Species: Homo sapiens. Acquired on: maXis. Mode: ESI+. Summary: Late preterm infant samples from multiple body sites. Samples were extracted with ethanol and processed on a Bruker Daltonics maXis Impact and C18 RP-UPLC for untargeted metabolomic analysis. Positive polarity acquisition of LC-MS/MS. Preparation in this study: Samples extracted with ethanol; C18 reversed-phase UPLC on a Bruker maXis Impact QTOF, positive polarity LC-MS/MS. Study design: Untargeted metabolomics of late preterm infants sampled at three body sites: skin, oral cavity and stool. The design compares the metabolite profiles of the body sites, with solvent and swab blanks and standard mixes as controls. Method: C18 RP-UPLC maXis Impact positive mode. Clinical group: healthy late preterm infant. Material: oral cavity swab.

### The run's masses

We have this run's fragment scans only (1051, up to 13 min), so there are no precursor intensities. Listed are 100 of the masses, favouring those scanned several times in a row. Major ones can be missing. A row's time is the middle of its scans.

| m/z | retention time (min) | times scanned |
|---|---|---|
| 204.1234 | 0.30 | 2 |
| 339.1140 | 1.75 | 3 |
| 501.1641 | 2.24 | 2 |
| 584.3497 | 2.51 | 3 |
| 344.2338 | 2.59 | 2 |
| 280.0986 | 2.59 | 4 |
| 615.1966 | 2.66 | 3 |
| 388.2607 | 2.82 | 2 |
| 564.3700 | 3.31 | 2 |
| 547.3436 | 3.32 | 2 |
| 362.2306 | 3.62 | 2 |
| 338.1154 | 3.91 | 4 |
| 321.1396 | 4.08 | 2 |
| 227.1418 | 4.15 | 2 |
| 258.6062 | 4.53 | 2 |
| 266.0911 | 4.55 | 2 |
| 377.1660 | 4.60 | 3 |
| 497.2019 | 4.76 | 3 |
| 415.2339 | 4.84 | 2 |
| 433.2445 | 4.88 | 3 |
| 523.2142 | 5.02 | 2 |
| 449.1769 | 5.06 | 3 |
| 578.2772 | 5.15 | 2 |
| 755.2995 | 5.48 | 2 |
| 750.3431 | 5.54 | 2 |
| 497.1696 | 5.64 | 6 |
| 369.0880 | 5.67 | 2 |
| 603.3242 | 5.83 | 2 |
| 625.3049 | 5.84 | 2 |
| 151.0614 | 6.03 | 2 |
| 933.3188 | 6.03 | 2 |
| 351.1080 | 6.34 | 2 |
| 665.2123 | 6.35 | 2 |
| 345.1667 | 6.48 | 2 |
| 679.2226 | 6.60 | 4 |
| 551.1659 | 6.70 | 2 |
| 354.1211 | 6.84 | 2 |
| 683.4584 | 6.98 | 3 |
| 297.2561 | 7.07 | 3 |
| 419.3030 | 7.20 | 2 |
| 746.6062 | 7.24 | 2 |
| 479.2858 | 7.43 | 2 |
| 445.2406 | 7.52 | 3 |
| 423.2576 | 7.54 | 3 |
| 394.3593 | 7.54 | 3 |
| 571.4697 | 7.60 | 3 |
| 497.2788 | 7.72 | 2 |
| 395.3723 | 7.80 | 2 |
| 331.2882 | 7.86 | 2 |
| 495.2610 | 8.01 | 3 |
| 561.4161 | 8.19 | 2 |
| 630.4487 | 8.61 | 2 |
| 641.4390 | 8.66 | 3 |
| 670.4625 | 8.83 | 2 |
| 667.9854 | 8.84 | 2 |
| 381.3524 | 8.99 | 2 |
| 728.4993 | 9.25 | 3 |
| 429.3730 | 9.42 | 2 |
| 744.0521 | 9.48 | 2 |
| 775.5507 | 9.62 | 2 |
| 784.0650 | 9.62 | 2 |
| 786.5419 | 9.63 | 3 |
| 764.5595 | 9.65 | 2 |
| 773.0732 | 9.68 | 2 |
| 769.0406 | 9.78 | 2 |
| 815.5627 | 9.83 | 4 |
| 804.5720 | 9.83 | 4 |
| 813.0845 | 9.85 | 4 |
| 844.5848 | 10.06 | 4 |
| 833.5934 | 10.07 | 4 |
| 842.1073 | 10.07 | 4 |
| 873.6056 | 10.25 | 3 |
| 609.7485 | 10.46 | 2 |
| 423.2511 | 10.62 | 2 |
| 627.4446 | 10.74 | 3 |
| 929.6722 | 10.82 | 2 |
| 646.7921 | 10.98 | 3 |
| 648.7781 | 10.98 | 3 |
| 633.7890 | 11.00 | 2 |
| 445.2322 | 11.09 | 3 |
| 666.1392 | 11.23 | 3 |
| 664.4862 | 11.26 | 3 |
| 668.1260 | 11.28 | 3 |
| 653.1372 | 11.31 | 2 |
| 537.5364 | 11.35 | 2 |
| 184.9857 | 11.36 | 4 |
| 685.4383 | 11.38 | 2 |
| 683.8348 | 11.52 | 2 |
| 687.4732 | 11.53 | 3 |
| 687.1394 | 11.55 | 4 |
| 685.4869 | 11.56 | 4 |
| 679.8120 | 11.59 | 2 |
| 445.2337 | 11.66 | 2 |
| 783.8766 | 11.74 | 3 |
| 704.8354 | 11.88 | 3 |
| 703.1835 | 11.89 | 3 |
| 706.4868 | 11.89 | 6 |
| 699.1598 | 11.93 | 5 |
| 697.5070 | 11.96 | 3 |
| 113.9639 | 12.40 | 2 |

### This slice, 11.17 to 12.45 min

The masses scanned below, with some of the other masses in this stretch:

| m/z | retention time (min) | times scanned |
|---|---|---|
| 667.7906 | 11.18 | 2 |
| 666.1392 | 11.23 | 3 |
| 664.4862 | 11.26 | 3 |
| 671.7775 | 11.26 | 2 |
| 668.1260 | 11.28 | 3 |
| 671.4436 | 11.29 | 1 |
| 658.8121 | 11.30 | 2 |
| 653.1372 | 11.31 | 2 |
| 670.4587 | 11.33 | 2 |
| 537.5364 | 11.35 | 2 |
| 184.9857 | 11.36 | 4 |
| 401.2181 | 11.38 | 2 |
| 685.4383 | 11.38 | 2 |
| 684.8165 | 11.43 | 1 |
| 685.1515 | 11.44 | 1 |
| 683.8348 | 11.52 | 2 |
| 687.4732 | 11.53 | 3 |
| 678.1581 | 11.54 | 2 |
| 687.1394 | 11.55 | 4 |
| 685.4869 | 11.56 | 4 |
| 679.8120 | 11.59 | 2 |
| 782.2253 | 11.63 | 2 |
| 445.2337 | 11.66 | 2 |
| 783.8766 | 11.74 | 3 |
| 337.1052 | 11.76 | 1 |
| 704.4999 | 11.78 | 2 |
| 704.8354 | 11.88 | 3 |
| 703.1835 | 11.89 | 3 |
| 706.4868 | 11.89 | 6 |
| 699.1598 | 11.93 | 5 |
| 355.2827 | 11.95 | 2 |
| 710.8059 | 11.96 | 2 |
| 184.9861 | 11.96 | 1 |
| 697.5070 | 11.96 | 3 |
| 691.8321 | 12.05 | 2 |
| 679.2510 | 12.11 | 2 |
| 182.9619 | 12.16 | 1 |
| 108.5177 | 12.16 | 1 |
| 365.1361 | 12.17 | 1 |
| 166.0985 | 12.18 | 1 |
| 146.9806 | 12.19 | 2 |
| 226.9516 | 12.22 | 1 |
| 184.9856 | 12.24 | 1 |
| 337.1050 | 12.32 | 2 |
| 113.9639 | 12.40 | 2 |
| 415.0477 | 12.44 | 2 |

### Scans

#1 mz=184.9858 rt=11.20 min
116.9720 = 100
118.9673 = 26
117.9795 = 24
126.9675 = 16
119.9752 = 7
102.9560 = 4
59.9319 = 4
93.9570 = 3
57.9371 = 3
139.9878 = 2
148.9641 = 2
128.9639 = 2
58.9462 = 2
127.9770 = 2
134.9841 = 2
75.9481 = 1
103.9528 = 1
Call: Likely inorganic or metal-containing ion.

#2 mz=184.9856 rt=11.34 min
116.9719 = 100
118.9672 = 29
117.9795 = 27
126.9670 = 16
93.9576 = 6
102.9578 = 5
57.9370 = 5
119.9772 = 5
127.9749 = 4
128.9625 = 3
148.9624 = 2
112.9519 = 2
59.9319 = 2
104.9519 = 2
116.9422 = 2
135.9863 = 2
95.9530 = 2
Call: Likely inorganic or metal-containing ion.

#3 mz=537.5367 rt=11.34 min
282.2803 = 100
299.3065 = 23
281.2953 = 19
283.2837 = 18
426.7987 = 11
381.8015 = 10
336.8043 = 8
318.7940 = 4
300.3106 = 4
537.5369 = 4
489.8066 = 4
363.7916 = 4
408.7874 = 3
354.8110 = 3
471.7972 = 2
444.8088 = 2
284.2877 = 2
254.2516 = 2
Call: [M+H]+ of C34H68N2O2; a weak lead is N-[2-(hexadecanoylamino)ethyl]hexadecanamide, CCCCCCCCCCCCCCCC(=O)NCCNC(=O)CCCCCCCCCCCCCCC or something close to it. Class: Fatty Acyls.
Peak formulas, by exact mass:
- 281.2953 C18H37N2+
- 282.2803 C18H36NO+
- 299.3065 C18H39N2O+
- 537.5369 C34H69N2O2+ (precursor)

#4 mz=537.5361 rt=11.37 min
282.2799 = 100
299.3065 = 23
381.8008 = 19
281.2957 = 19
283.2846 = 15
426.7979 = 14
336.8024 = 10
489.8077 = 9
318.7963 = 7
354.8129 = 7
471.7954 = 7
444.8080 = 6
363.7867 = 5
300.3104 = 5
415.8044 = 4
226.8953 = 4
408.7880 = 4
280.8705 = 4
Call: [M+H]+ of C34H68N2O2; a weak lead is N-[2-(hexadecanoylamino)ethyl]hexadecanamide, CCCCCCCCCCCCCCCC(=O)NCCNC(=O)CCCCCCCCCCCCCCC or something close to it. Class: Fatty Acyls.
Peak formulas, by exact mass:
- 281.2957 C18H37N2+
- 282.2799 C18H36NO+
- 299.3065 C18H39N2O+

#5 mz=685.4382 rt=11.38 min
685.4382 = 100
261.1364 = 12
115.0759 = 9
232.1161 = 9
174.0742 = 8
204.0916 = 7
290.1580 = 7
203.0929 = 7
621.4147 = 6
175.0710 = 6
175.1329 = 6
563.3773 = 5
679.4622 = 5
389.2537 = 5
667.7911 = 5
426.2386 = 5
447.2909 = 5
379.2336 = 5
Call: Ion formula probably C42H63NaO4P+. Another ion of the same compound would help confirm this.

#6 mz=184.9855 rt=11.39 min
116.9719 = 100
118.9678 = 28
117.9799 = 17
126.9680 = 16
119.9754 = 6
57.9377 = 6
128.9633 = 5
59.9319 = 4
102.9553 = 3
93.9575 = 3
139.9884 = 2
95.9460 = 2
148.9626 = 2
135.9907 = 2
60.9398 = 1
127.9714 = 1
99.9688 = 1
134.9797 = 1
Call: Likely inorganic or metal-containing ion.

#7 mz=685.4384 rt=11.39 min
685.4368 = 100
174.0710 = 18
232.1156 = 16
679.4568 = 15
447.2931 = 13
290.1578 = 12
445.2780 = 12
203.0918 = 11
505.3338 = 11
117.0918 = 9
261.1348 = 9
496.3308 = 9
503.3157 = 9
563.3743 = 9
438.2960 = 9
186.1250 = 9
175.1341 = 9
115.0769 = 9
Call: Ion formula probably C42H63NaO4P+. Another ion of the same compound would help confirm this.

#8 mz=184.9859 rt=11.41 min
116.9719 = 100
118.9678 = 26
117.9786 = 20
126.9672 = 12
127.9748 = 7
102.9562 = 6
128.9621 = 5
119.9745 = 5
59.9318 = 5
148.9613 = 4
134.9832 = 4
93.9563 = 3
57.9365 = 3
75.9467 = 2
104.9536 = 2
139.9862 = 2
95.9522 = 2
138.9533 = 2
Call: Likely inorganic or metal-containing ion.

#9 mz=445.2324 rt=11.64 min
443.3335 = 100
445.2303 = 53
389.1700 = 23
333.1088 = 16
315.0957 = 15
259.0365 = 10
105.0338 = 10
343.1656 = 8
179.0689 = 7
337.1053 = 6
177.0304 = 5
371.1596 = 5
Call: Ion formula probably C20H39NaO7P+.

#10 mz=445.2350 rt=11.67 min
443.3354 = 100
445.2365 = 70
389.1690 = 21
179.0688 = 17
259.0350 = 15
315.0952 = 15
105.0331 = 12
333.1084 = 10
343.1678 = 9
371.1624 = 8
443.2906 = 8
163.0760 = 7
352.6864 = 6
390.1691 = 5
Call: Ion formula probably C20H39NaO7P+.

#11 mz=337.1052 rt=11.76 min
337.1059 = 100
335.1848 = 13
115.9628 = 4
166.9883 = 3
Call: Ion formula probably C27H13+. May be an in-source fragment.

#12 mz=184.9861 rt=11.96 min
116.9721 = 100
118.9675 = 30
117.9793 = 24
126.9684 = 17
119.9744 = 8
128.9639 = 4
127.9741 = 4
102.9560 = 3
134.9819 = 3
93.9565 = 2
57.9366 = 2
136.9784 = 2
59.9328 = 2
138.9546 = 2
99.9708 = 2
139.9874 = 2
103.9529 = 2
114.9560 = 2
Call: Likely inorganic or metal-containing ion.

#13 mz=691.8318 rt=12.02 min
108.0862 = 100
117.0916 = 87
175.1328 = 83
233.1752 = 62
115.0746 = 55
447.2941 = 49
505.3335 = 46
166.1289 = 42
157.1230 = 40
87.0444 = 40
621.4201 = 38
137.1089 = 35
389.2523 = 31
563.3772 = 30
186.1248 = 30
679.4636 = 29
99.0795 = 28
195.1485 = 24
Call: Fragments with one fitting formula: 137.1089 C8H13N2+, 87.0444 C4H7O2+. No formula scored well. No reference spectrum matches.

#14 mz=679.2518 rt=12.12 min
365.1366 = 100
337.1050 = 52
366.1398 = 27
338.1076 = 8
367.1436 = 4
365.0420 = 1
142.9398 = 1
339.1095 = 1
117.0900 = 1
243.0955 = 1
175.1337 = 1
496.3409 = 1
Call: Formula candidates: C40H39O10+ 0.25. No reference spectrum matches.

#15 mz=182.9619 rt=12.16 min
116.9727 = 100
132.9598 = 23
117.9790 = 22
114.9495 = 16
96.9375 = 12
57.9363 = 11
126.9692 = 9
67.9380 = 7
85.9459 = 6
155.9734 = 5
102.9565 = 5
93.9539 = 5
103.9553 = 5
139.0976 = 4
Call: Likely inorganic or metal-containing ion.

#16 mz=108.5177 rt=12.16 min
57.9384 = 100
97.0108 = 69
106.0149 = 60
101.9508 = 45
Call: Likely inorganic or metal-containing ion. A better scan would help confirm this.

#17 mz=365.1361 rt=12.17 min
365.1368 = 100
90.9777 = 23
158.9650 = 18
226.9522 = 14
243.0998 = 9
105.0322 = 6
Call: Ion formula probably C20H22NaO5+. A better scan would help confirm this.
Peak formulas, by exact mass:
- 90.9777 C3NaO2+
- 365.1368 C20H22NaO5+ (precursor)
Candidates for C20H22O5 [M+Na]+, with the chance of each:
- Di(propylene glycol) dibenzoate, CC(COCC(C)OC(=O)c1ccccc1)OC(=O)c1ccccc1 (0.19)
- other (0.81)

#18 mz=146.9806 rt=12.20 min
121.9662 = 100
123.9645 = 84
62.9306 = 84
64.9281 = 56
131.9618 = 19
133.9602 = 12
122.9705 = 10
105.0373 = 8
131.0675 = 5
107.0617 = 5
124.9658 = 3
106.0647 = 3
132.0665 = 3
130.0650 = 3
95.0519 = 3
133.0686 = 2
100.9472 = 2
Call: Likely inorganic or metal-containing ion.

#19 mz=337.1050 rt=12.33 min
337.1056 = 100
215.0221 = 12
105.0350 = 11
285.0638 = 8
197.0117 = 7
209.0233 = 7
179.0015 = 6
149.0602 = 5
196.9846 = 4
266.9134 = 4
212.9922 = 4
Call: Ion formula probably C18H18NaO5+.

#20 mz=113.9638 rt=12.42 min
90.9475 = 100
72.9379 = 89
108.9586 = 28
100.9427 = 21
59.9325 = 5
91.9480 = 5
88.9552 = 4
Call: Likely inorganic or metal-containing ion.

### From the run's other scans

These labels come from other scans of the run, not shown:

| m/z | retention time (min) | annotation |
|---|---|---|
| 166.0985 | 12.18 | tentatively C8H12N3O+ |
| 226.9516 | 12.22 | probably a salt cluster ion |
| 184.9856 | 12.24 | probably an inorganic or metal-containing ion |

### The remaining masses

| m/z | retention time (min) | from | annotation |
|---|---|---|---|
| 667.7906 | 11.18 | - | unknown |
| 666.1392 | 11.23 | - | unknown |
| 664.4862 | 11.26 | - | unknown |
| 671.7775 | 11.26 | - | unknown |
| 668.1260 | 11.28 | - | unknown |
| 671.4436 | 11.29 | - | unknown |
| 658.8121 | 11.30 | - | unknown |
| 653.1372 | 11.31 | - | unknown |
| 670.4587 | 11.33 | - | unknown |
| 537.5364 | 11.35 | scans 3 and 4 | tentatively N-[2-(hexadecanoylamino)ethyl]hexadecanamide or an isomer, C34H68N2O2 [M+H]+, usually a lab contaminant |
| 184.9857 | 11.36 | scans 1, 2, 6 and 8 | probably an inorganic or metal-containing ion |
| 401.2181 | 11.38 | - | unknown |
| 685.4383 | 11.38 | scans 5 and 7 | tentatively C42H63NaO4P+ |
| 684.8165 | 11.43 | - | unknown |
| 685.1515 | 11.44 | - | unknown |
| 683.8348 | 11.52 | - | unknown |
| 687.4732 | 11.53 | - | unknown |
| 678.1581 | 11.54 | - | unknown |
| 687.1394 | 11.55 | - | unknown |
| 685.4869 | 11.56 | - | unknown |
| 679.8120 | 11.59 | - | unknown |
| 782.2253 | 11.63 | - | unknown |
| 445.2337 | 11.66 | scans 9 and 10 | tentatively C20H39NaO7P+ |
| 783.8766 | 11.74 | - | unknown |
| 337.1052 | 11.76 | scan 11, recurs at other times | tentatively C27H13+ (perhaps background, or a peak's tail) |
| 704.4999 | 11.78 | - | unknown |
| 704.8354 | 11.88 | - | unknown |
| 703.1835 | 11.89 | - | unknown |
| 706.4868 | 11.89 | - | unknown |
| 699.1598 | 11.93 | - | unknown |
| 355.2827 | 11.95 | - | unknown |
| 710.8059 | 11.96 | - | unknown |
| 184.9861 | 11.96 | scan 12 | probably an inorganic or metal-containing ion |
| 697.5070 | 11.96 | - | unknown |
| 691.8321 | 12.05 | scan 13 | unknown |
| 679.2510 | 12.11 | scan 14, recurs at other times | unknown (perhaps background, or a peak's tail) |
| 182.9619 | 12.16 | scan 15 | probably an inorganic or metal-containing ion |
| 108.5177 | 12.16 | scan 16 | probably an inorganic or metal-containing ion |
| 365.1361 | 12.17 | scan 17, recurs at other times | tentatively C20H22NaO5+ (perhaps background, or a peak's tail) |
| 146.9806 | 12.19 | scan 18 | probably an inorganic or metal-containing ion |
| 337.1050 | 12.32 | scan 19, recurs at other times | tentatively C18H18NaO5+ (perhaps background, or a peak's tail) |
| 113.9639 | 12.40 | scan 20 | probably an inorganic or metal-containing ion |
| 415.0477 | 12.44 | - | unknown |